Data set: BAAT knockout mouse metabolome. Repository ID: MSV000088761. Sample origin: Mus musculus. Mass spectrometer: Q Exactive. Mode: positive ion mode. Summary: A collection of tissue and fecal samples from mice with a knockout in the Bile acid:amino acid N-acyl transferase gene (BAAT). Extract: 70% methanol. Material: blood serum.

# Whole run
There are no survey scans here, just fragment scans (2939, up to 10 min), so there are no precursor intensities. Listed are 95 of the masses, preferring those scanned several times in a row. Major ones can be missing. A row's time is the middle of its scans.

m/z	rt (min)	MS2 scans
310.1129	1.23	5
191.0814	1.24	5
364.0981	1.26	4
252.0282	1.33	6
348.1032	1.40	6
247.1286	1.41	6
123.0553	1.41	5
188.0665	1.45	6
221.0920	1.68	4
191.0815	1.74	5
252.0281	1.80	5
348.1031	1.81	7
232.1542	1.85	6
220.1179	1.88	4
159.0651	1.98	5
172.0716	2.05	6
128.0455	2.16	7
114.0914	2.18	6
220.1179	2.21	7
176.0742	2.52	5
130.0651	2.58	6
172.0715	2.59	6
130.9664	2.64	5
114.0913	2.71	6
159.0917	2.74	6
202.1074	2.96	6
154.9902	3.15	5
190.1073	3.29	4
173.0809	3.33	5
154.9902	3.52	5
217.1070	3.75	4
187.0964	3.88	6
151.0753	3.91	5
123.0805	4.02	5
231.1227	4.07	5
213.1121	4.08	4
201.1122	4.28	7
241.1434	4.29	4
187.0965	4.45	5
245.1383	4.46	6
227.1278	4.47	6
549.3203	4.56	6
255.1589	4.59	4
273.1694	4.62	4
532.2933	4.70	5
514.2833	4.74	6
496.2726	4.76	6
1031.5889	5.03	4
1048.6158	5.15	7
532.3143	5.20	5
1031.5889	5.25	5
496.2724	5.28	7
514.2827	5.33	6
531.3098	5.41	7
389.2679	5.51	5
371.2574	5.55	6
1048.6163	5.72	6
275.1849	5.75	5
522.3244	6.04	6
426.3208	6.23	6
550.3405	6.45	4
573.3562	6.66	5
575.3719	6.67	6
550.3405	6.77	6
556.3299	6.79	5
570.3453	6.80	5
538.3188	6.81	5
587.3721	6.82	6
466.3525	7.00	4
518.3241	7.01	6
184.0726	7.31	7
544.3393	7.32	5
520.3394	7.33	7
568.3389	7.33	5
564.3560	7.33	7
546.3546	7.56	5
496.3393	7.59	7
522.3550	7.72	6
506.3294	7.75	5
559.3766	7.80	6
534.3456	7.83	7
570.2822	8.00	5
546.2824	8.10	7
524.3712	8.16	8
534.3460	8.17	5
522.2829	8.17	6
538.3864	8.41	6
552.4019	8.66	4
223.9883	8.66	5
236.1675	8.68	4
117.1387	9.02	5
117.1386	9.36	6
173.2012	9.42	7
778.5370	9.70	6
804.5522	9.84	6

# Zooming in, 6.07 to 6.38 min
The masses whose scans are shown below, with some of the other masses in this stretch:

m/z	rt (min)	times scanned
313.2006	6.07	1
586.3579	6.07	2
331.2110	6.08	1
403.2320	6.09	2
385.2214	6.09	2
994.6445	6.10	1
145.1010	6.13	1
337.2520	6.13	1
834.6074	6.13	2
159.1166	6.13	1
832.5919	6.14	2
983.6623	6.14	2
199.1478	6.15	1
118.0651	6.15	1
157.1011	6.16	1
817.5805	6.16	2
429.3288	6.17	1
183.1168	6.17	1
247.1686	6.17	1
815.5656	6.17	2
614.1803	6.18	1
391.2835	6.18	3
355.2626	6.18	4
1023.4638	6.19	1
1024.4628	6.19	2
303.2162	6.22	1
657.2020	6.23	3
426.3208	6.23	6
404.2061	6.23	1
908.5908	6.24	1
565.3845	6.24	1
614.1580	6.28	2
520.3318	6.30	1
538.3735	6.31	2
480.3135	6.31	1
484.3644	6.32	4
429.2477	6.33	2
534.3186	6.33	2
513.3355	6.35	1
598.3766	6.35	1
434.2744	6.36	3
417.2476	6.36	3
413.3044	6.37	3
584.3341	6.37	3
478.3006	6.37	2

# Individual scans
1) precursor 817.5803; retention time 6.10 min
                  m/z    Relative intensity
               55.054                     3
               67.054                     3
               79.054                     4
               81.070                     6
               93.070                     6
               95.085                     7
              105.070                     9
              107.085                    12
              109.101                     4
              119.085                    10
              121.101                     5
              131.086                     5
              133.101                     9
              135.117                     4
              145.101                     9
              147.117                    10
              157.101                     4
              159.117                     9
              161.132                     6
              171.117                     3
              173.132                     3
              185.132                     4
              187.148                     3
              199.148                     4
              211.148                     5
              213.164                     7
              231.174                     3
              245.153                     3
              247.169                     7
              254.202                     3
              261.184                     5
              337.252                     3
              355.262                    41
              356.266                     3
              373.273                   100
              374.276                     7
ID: Ion formula C48H81O10+; adduct and structure open. (p = 1.00). Class: Steroids and steroid derivatives.
Peak formulas, by exact mass:
m/z 373.273 C24H37O3+
m/z 355.262 C24H35O2+
m/z 261.184 C17H25O2+
m/z 247.169 C16H23O2+
m/z 213.164 C16H21+
m/z 211.148 C16H19+
m/z 199.148 C15H19+
m/z 161.132 C12H17+
m/z 159.117 C12H15+
m/z 147.117 C11H15+
m/z 145.101 C11H13+
m/z 133.101 C10H13+
m/z 131.086 C10H11+
m/z 121.101 C9H13+
m/z 119.085 C9H11+
m/z 107.085 C8H11+
m/z 105.070 C8H9+
m/z 95.085 C7H11+
m/z 93.070 C7H9+
m/z 81.070 C6H9+

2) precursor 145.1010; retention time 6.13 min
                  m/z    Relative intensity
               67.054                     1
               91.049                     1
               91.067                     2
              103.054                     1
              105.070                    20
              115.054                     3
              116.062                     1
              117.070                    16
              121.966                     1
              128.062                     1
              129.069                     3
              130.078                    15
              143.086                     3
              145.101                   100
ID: Ion formula C11H13+; adduct and structure open. (p = 1.00).
Peak formulas, by exact mass:
m/z 145.101 C11H13+ precursor
m/z 130.078 C10H10+•
m/z 129.069 C10H9+
m/z 117.070 C9H9+
m/z 115.054 C9H7+
m/z 105.070 C8H9+
m/z 103.054 C8H7+
m/z 67.054 C5H7+

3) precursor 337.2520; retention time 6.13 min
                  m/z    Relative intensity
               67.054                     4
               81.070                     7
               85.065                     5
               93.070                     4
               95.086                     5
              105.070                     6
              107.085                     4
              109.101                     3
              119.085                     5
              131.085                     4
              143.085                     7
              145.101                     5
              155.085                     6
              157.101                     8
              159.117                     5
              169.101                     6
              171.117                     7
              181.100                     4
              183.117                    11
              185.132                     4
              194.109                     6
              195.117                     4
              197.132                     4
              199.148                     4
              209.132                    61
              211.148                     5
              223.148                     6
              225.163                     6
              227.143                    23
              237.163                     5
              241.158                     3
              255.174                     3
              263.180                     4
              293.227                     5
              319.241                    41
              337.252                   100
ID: Ion formula probably C24H33O+. May be an in-source fragment. (p = 0.84).
Peak formulas, by exact mass:
m/z 337.252 C24H33O+ precursor
m/z 319.241 C24H31+
m/z 293.227 C22H29+
m/z 263.180 C20H23+
m/z 255.174 C18H23O+
m/z 241.158 C17H21O+
m/z 237.163 C18H21+
m/z 227.143 C16H19O+
m/z 225.163 C17H21+
m/z 223.148 C17H19+
m/z 211.148 C16H19+
m/z 209.132 C16H17+
m/z 199.148 C15H19+
m/z 197.132 C15H17+
m/z 195.117 C15H15+
m/z 185.132 C14H17+
m/z 183.117 C14H15+
m/z 181.100 C14H13+
m/z 171.117 C13H15+
m/z 169.101 C13H13+
m/z 159.117 C12H15+
m/z 157.101 C12H13+
m/z 155.085 C12H11+
m/z 145.101 C11H13+
m/z 143.085 C11H11+
m/z 131.085 C10H11+
m/z 119.085 C9H11+
m/z 109.101 C8H13+
m/z 107.085 C8H11+
m/z 105.070 C8H9+
m/z 95.086 C7H11+
m/z 93.070 C7H9+
m/z 85.065 C5H9O+
m/z 81.070 C6H9+
m/z 67.054 C5H7+

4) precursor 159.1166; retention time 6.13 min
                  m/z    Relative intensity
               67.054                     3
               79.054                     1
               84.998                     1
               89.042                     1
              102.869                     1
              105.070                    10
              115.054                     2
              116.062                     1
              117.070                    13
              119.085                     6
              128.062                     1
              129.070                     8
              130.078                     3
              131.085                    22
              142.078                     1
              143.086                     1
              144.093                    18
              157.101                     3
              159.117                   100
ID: Ion formula C12H15+; adduct and structure open. May be an in-source fragment. (p = 1.00).
Peak formulas, by exact mass:
m/z 159.117 C12H15+ precursor
m/z 144.093 C11H12+•
m/z 143.086 C11H11+
m/z 131.085 C10H11+
m/z 130.078 C10H10+•
m/z 129.070 C10H9+
m/z 119.085 C9H11+
m/z 117.070 C9H9+
m/z 115.054 C9H7+
m/z 105.070 C8H9+
m/z 79.054 C6H7+
m/z 67.054 C5H7+

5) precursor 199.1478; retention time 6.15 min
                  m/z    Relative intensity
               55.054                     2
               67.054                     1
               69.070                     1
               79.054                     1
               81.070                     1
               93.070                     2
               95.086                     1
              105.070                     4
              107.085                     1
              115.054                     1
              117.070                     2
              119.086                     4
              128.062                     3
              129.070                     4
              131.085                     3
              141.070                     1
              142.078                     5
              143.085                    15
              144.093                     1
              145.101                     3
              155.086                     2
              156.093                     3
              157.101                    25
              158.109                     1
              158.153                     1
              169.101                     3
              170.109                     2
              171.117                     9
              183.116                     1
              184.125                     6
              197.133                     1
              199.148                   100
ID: Ion formula C15H19+; adduct and structure open. (p = 1.00).
Peak formulas, by exact mass:
m/z 199.148 C15H19+ precursor
m/z 184.125 C14H16+•
m/z 183.116 C14H15+
m/z 171.117 C13H15+
m/z 169.101 C13H13+
m/z 157.101 C12H13+
m/z 156.093 C12H12+•
m/z 155.086 C12H11+
m/z 145.101 C11H13+
m/z 143.085 C11H11+
m/z 142.078 C11H10+•
m/z 141.070 C11H9+
m/z 131.085 C10H11+
m/z 129.070 C10H9+
m/z 128.062 C10H8+•
m/z 119.086 C9H11+
m/z 117.070 C9H9+
m/z 107.085 C8H11+
m/z 105.070 C8H9+
m/z 93.070 C7H9+
m/z 81.070 C6H9+
m/z 69.070 C5H9+
m/z 55.054 C4H7+

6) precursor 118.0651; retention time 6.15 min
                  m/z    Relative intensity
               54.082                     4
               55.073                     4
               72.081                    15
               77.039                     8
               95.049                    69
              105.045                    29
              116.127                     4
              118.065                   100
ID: Ion formula probably C8H8N+.

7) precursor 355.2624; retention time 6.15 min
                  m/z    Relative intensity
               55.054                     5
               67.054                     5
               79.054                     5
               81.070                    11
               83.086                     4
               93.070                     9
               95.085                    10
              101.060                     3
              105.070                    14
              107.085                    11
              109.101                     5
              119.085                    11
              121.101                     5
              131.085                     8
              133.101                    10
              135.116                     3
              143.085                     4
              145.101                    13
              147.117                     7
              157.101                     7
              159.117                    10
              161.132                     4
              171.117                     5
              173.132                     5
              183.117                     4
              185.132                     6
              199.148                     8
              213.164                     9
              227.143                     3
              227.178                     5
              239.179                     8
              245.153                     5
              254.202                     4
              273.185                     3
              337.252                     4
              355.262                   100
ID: Ion formula C24H35O2+; adduct and structure open. (p = 1.00). Class: Steroids and steroid derivatives. May be an in-source fragment.
Peak formulas, by exact mass:
m/z 355.262 C24H35O2+ precursor
m/z 337.252 C24H33O+
m/z 273.185 C18H25O2+
m/z 254.202 C19H26+•
m/z 245.153 C16H21O2+
m/z 239.179 C18H23+
m/z 227.178 C17H23+
m/z 227.143 C16H19O+
m/z 213.164 C16H21+
m/z 199.148 C15H19+
m/z 185.132 C14H17+
m/z 183.117 C14H15+
m/z 173.132 C13H17+
m/z 171.117 C13H15+
m/z 161.132 C12H17+
m/z 159.117 C12H15+
m/z 157.101 C12H13+
m/z 147.117 C11H15+
m/z 145.101 C11H13+
m/z 143.085 C11H11+
m/z 135.116 C10H15+
m/z 133.101 C10H13+
m/z 131.085 C10H11+
m/z 121.101 C9H13+
m/z 119.085 C9H11+
m/z 109.101 C8H13+
m/z 107.085 C8H11+
m/z 105.070 C8H9+
m/z 101.060 C5H9O2+
m/z 95.085 C7H11+
m/z 93.070 C7H9+
m/z 83.086 C6H11+
m/z 81.070 C6H9+
m/z 79.054 C6H7+
m/z 67.054 C5H7+
m/z 55.054 C4H7+

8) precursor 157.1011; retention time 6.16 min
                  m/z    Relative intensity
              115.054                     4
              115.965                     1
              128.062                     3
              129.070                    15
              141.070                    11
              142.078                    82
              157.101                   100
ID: Ion formula C12H13+; adduct and structure open. (p = 1.00).
Peak formulas, by exact mass:
m/z 157.101 C12H13+ precursor
m/z 142.078 C11H10+•
m/z 141.070 C11H9+
m/z 129.070 C10H9+
m/z 115.054 C9H7+

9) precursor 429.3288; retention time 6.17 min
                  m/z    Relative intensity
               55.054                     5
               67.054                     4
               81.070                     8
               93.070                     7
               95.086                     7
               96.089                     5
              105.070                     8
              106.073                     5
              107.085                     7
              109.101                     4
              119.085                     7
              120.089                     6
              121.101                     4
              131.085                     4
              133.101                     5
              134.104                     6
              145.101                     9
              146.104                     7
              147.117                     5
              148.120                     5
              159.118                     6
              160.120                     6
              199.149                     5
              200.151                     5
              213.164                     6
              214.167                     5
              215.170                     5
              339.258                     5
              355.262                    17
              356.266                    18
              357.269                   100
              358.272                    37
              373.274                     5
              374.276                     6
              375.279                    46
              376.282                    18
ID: Small ions: 145.101 C11H13+, 133.101 C10H13+, 119.085 C9H11+, 107.085 C8H11+, 105.070 C8H9+, 95.086 C7H11+, 93.070 C7H9+, 81.070 C6H9+.

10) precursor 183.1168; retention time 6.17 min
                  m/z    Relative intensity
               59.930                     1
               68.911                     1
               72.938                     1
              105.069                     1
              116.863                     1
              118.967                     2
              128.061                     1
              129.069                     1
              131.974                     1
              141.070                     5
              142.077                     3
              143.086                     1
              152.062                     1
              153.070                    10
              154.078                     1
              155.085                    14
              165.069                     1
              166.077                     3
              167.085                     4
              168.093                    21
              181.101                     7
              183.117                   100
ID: Ion formula C14H15+; adduct and structure open. (p = 1.00).
Peak formulas, by exact mass:
m/z 183.117 C14H15+ precursor
m/z 168.093 C13H12+•
m/z 167.085 C13H11+
m/z 155.085 C12H11+
m/z 153.070 C12H9+
m/z 143.086 C11H11+
m/z 142.077 C11H10+•
m/z 141.070 C11H9+
m/z 129.069 C10H9+

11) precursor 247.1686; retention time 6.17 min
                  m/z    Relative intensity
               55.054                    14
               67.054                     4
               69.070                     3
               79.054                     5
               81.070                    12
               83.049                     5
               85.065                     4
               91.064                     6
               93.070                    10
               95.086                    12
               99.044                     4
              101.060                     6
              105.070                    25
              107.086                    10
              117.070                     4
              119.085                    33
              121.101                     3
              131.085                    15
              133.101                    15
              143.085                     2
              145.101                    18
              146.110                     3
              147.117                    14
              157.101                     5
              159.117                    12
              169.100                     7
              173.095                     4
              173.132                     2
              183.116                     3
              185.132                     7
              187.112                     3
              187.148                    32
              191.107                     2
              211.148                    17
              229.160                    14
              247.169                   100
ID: Ion formula C16H23O2+; adduct and structure open. (p = 1.00).
Peak formulas, by exact mass:
m/z 247.169 C16H23O2+ precursor
m/z 211.148 C16H19+
m/z 191.107 C12H15O2+
m/z 187.148 C14H19+
m/z 187.112 C13H15O+
m/z 185.132 C14H17+
m/z 183.116 C14H15+
m/z 173.132 C13H17+
m/z 173.095 C12H13O+
m/z 169.100 C13H13+
m/z 159.117 C12H15+
m/z 157.101 C12H13+
m/z 147.117 C11H15+
m/z 145.101 C11H13+
m/z 143.085 C11H11+
m/z 133.101 C10H13+
m/z 131.085 C10H11+
m/z 121.101 C9H13+
m/z 119.085 C9H11+
m/z 117.070 C9H9+
m/z 107.086 C8H11+
m/z 105.070 C8H9+
m/z 101.060 C5H9O2+
m/z 99.044 C5H7O2+
m/z 95.086 C7H11+
m/z 93.070 C7H9+
m/z 85.065 C5H9O+
m/z 83.049 C5H7O+
m/z 81.070 C6H9+
m/z 79.054 C6H7+
m/z 69.070 C5H9+
m/z 67.054 C5H7+
m/z 55.054 C4H7+

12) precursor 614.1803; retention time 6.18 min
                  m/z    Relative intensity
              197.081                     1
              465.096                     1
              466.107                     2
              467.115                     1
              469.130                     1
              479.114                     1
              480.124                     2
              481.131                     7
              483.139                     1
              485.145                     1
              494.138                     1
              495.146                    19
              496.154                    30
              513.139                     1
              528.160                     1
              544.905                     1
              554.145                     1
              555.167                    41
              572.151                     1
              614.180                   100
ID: Formula candidates: C37H28NO8+, score 0.19.

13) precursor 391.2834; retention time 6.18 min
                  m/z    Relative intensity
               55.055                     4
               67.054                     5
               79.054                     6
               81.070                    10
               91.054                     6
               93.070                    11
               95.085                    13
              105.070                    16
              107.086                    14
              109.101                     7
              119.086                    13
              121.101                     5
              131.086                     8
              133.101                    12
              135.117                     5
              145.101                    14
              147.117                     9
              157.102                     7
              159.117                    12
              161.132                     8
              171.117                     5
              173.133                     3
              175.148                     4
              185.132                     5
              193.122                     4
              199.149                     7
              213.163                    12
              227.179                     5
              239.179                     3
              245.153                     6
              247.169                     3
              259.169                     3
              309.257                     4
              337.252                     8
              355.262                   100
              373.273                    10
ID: Ion formula C24H39O4+; adduct and structure open. (p = 1.00). Class: Steroids and steroid derivatives. May be an in-source fragment.
Peak formulas, by exact mass:
m/z 373.273 C24H37O3+
m/z 355.262 C24H35O2+
m/z 337.252 C24H33O+
m/z 245.153 C16H21O2+
m/z 227.179 C17H23+
m/z 213.163 C16H21+
m/z 199.149 C15H19+
m/z 185.132 C14H17+
m/z 171.117 C13H15+
m/z 161.132 C12H17+
m/z 159.117 C12H15+
m/z 157.102 C12H13+
m/z 147.117 C11H15+
m/z 145.101 C11H13+
m/z 135.117 C10H15+
m/z 133.101 C10H13+
m/z 131.086 C10H11+
m/z 121.101 C9H13+
m/z 119.086 C9H11+
m/z 109.101 C8H13+
m/z 107.086 C8H11+
m/z 105.070 C8H9+
m/z 95.085 C7H11+
m/z 93.070 C7H9+
m/z 91.054 C7H7+
m/z 81.070 C6H9+
m/z 79.054 C6H7+
m/z 67.054 C5H7+
m/z 55.055 C4H7+

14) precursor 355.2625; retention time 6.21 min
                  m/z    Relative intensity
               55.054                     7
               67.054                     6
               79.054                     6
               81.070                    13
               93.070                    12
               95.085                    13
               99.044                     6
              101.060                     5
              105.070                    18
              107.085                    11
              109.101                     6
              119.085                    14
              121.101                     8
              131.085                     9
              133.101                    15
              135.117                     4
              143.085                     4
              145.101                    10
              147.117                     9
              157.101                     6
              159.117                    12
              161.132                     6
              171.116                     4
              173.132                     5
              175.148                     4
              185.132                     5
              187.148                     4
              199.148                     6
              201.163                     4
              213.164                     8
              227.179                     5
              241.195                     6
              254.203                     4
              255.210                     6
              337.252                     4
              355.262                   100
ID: Ion formula C24H35O2+; adduct and structure open. (p = 1.00). Class: Steroids and steroid derivatives. May be an in-source fragment.
Peak formulas, by exact mass:
m/z 355.262 C24H35O2+ precursor
m/z 337.252 C24H33O+
m/z 255.210 C19H27+
m/z 254.203 C19H26+•
m/z 241.195 C18H25+
m/z 227.179 C17H23+
m/z 213.164 C16H21+
m/z 201.163 C15H21+
m/z 199.148 C15H19+
m/z 187.148 C14H19+
m/z 185.132 C14H17+
m/z 175.148 C13H19+
m/z 173.132 C13H17+
m/z 171.116 C13H15+
m/z 161.132 C12H17+
m/z 159.117 C12H15+
m/z 157.101 C12H13+
m/z 147.117 C11H15+
m/z 145.101 C11H13+
m/z 143.085 C11H11+
m/z 135.117 C10H15+
m/z 133.101 C10H13+
m/z 131.085 C10H11+
m/z 121.101 C9H13+
m/z 119.085 C9H11+
m/z 109.101 C8H13+
m/z 107.085 C8H11+
m/z 105.070 C8H9+
m/z 101.060 C5H9O2+
m/z 99.044 C5H7O2+
m/z 95.085 C7H11+
m/z 93.070 C7H9+
m/z 81.070 C6H9+
m/z 79.054 C6H7+
m/z 67.054 C5H7+
m/z 55.054 C4H7+

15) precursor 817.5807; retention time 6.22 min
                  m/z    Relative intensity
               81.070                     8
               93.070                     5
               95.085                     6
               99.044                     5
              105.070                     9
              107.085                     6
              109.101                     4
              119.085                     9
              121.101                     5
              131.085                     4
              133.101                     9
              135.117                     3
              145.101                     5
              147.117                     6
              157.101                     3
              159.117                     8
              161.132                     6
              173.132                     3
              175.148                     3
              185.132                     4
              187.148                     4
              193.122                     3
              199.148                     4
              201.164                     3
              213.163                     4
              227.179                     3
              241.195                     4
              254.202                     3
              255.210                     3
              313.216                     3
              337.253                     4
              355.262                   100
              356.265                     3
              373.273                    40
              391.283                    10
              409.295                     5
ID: Ion formula C48H81O10+; adduct and structure open. (p = 1.00). Class: Steroids and steroid derivatives.
Peak formulas, by exact mass:
m/z 409.295 C24H41O5+
m/z 391.283 C24H39O4+
m/z 373.273 C24H37O3+
m/z 355.262 C24H35O2+
m/z 337.253 C24H33O+
m/z 241.195 C18H25+
m/z 213.163 C16H21+
m/z 199.148 C15H19+
m/z 161.132 C12H17+
m/z 159.117 C12H15+
m/z 147.117 C11H15+
m/z 145.101 C11H13+
m/z 133.101 C10H13+
m/z 121.101 C9H13+
m/z 119.085 C9H11+
m/z 107.085 C8H11+
m/z 105.070 C8H9+
m/z 99.044 C5H7O2+
m/z 95.085 C7H11+
m/z 93.070 C7H9+
m/z 81.070 C6H9+

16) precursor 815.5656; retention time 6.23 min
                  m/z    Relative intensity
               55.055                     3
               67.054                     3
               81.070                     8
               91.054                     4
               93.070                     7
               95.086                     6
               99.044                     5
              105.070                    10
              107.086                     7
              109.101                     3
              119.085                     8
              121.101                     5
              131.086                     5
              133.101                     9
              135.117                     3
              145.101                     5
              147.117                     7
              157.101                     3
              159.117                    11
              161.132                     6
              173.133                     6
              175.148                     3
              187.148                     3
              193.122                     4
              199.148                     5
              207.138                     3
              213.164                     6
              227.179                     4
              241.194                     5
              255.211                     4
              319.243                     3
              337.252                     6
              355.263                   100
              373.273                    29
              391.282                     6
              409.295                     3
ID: Ion formula probably C48H79O10+. This ion alone may not settle the call. (p = 0.69).
Peak formulas, by exact mass:
m/z 373.273 C24H37O3+
m/z 355.263 C24H35O2+
m/z 337.252 C24H33O+
m/z 241.194 C18H25+
m/z 227.179 C17H23+
m/z 213.164 C16H21+
m/z 199.148 C15H19+
m/z 193.122 C12H17O2+
m/z 173.133 C13H17+
m/z 161.132 C12H17+
m/z 159.117 C12H15+
m/z 147.117 C11H15+
m/z 145.101 C11H13+
m/z 133.101 C10H13+
m/z 131.086 C10H11+
m/z 121.101 C9H13+
m/z 119.085 C9H11+
m/z 107.086 C8H11+
m/z 105.070 C8H9+
m/z 99.044 C5H7O2+
m/z 95.086 C7H11+
m/z 93.070 C7H9+
m/z 91.054 C7H7+
m/z 81.070 C6H9+

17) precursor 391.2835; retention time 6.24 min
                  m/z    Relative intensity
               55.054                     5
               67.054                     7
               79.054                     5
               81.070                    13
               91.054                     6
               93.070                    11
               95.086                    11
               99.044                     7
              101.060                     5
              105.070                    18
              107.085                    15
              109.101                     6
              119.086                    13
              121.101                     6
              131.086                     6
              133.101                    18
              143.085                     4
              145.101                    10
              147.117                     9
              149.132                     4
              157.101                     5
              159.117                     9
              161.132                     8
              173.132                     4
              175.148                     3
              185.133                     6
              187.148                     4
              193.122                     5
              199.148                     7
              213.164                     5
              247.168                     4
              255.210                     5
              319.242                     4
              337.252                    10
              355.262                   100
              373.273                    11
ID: Ion formula C24H39O4+; adduct and structure open. (p = 1.00). Class: Steroids and steroid derivatives. May be an in-source fragment.
Peak formulas, by exact mass:
m/z 373.273 C24H37O3+
m/z 355.262 C24H35O2+
m/z 337.252 C24H33O+
m/z 255.210 C19H27+
m/z 213.164 C16H21+
m/z 199.148 C15H19+
m/z 193.122 C12H17O2+
m/z 185.133 C14H17+
m/z 161.132 C12H17+
m/z 159.117 C12H15+
m/z 157.101 C12H13+
m/z 147.117 C11H15+
m/z 145.101 C11H13+
m/z 133.101 C10H13+
m/z 131.086 C10H11+
m/z 121.101 C9H13+
m/z 119.086 C9H11+
m/z 109.101 C8H13+
m/z 107.085 C8H11+
m/z 105.070 C8H9+
m/z 101.060 C5H9O2+
m/z 99.044 C5H7O2+
m/z 95.086 C7H11+
m/z 93.070 C7H9+
m/z 91.054 C7H7+
m/z 81.070 C6H9+
m/z 79.054 C6H7+
m/z 67.054 C5H7+
m/z 55.054 C4H7+

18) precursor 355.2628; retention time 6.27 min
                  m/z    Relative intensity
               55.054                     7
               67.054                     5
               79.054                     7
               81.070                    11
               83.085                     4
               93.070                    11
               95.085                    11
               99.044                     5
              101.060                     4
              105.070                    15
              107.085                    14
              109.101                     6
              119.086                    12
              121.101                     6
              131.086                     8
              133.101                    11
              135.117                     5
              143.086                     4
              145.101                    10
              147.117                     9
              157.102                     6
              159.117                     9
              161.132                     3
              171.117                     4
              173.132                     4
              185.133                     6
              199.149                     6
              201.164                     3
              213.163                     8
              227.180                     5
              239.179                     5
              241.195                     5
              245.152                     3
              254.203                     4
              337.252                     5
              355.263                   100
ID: Ion formula C24H35O2+; adduct and structure open. (p = 1.00). Class: Steroids and steroid derivatives. May be an in-source fragment.
Peak formulas, by exact mass:
m/z 355.263 C24H35O2+ precursor
m/z 337.252 C24H33O+
m/z 254.203 C19H26+•
m/z 241.195 C18H25+
m/z 239.179 C18H23+
m/z 227.180 C17H23+
m/z 213.163 C16H21+
m/z 201.164 C15H21+
m/z 199.149 C15H19+
m/z 185.133 C14H17+
m/z 173.132 C13H17+
m/z 171.117 C13H15+
m/z 161.132 C12H17+
m/z 159.117 C12H15+
m/z 157.102 C12H13+
m/z 147.117 C11H15+
m/z 145.101 C11H13+
m/z 143.086 C11H11+
m/z 135.117 C10H15+
m/z 133.101 C10H13+
m/z 131.086 C10H11+
m/z 121.101 C9H13+
m/z 119.086 C9H11+
m/z 109.101 C8H13+
m/z 107.085 C8H11+
m/z 105.070 C8H9+
m/z 101.060 C5H9O2+
m/z 99.044 C5H7O2+
m/z 95.085 C7H11+
m/z 93.070 C7H9+
m/z 83.085 C6H11+
m/z 81.070 C6H9+
m/z 79.054 C6H7+
m/z 67.054 C5H7+
m/z 55.054 C4H7+

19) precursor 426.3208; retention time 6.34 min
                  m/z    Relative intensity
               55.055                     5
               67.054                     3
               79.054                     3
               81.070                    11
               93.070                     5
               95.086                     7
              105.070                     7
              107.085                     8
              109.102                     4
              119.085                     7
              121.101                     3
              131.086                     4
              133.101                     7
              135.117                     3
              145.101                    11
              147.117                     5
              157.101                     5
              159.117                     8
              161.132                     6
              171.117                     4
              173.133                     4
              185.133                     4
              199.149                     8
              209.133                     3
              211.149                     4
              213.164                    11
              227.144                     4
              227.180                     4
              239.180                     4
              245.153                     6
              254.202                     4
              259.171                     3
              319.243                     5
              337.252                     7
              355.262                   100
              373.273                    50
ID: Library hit: cholic acid; C24H40O5; [M+NH4]+; CC(CCC(=O)O)C1CCC2C3C(O)CC4CC(O)CCC4(C)C3CC(O)C12C. Class: Steroids and steroid derivatives.
Peak formulas, by exact mass:
m/z 373.273 C24H37O3+
m/z 355.262 C24H35O2+
m/z 337.252 C24H33O+
m/z 227.180 C17H23+
m/z 227.144 C16H19O+
m/z 213.164 C16H21+
m/z 209.133 C16H17+
m/z 199.149 C15H19+
m/z 173.133 C13H17+
m/z 171.117 C13H15+
m/z 161.132 C12H17+
m/z 159.117 C12H15+
m/z 157.101 C12H13+
m/z 147.117 C11H15+
m/z 145.101 C11H13+
m/z 133.101 C10H13+
m/z 131.086 C10H11+
m/z 121.101 C9H13+
m/z 119.085 C9H11+
m/z 109.102 C8H13+
m/z 107.085 C8H11+
m/z 105.070 C8H9+
m/z 95.086 C7H11+
m/z 93.070 C7H9+
m/z 81.070 C6H9+
m/z 79.054 C6H7+
m/z 67.054 C5H7+
m/z 55.055 C4H7+

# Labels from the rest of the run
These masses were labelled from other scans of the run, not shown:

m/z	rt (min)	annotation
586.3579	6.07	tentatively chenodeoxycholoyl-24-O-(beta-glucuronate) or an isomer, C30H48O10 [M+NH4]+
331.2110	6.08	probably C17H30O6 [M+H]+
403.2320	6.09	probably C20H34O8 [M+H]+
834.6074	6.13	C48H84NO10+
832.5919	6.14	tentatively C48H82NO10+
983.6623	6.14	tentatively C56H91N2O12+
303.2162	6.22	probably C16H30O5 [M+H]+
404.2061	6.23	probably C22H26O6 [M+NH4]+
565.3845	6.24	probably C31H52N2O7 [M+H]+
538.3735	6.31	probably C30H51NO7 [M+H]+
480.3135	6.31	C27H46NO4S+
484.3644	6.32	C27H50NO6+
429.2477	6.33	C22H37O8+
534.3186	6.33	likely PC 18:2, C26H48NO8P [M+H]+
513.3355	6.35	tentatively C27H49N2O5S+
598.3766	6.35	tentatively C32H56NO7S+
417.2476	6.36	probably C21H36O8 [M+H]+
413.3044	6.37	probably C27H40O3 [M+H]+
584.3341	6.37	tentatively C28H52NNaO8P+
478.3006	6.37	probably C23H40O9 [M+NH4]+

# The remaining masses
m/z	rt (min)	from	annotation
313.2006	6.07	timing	probably [M+H-H2O]+ of the molecule that gives 331.2110 (C17H30O6)
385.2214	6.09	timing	probably [M+H-H2O]+ of the molecule that gives 403.2320 (C20H34O8)
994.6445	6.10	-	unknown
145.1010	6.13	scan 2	C11H13+
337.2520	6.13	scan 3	tentatively C24H33O+
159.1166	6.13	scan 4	C12H15+
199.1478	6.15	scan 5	C15H19+
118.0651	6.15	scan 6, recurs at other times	tentatively C8H8N+ (perhaps background, or a peak's tail)
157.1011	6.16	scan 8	C12H13+
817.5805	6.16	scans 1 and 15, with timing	probably [2M+H]+ of the molecule that gives 426.3208 (putatively cholic acid)
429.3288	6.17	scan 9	unknown
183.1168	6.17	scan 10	C14H15+
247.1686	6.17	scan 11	C16H23O2+
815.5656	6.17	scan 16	tentatively C48H79O10+
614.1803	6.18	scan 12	unknown
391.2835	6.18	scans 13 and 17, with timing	probably [M+H-H2O]+ of the molecule that gives 426.3208 (putatively cholic acid)
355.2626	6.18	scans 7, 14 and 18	C24H35O2+
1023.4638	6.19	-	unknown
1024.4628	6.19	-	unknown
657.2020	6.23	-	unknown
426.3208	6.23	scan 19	putatively cholic acid, C24H40O5 [M+NH4]+
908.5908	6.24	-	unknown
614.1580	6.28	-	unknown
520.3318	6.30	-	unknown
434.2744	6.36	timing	probably [M+NH4]+ of the molecule that gives 417.2476 (C21H36O8)

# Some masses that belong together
- At 6.08 min, 2 masses probably come from one molecule, C17H30O6: 331.2110 [M+H]+ and 313.2006 [M+H-H2O]+.
- At 6.09 min, 2 masses probably come from one molecule, C20H34O8: 403.2320 [M+H]+ and 385.2214 [M+H-H2O]+.
- At 6.23 min, 3 masses probably come from one molecule, putatively cholic acid (C24H40O5): 426.3208 [M+NH4]+, 391.2835 [M+H-H2O]+ and 817.5805 [2M+H]+.
- At 6.36 min, 2 masses probably come from one molecule, C21H36O8: 417.2476 [M+H]+ and 434.2744 [M+NH4]+.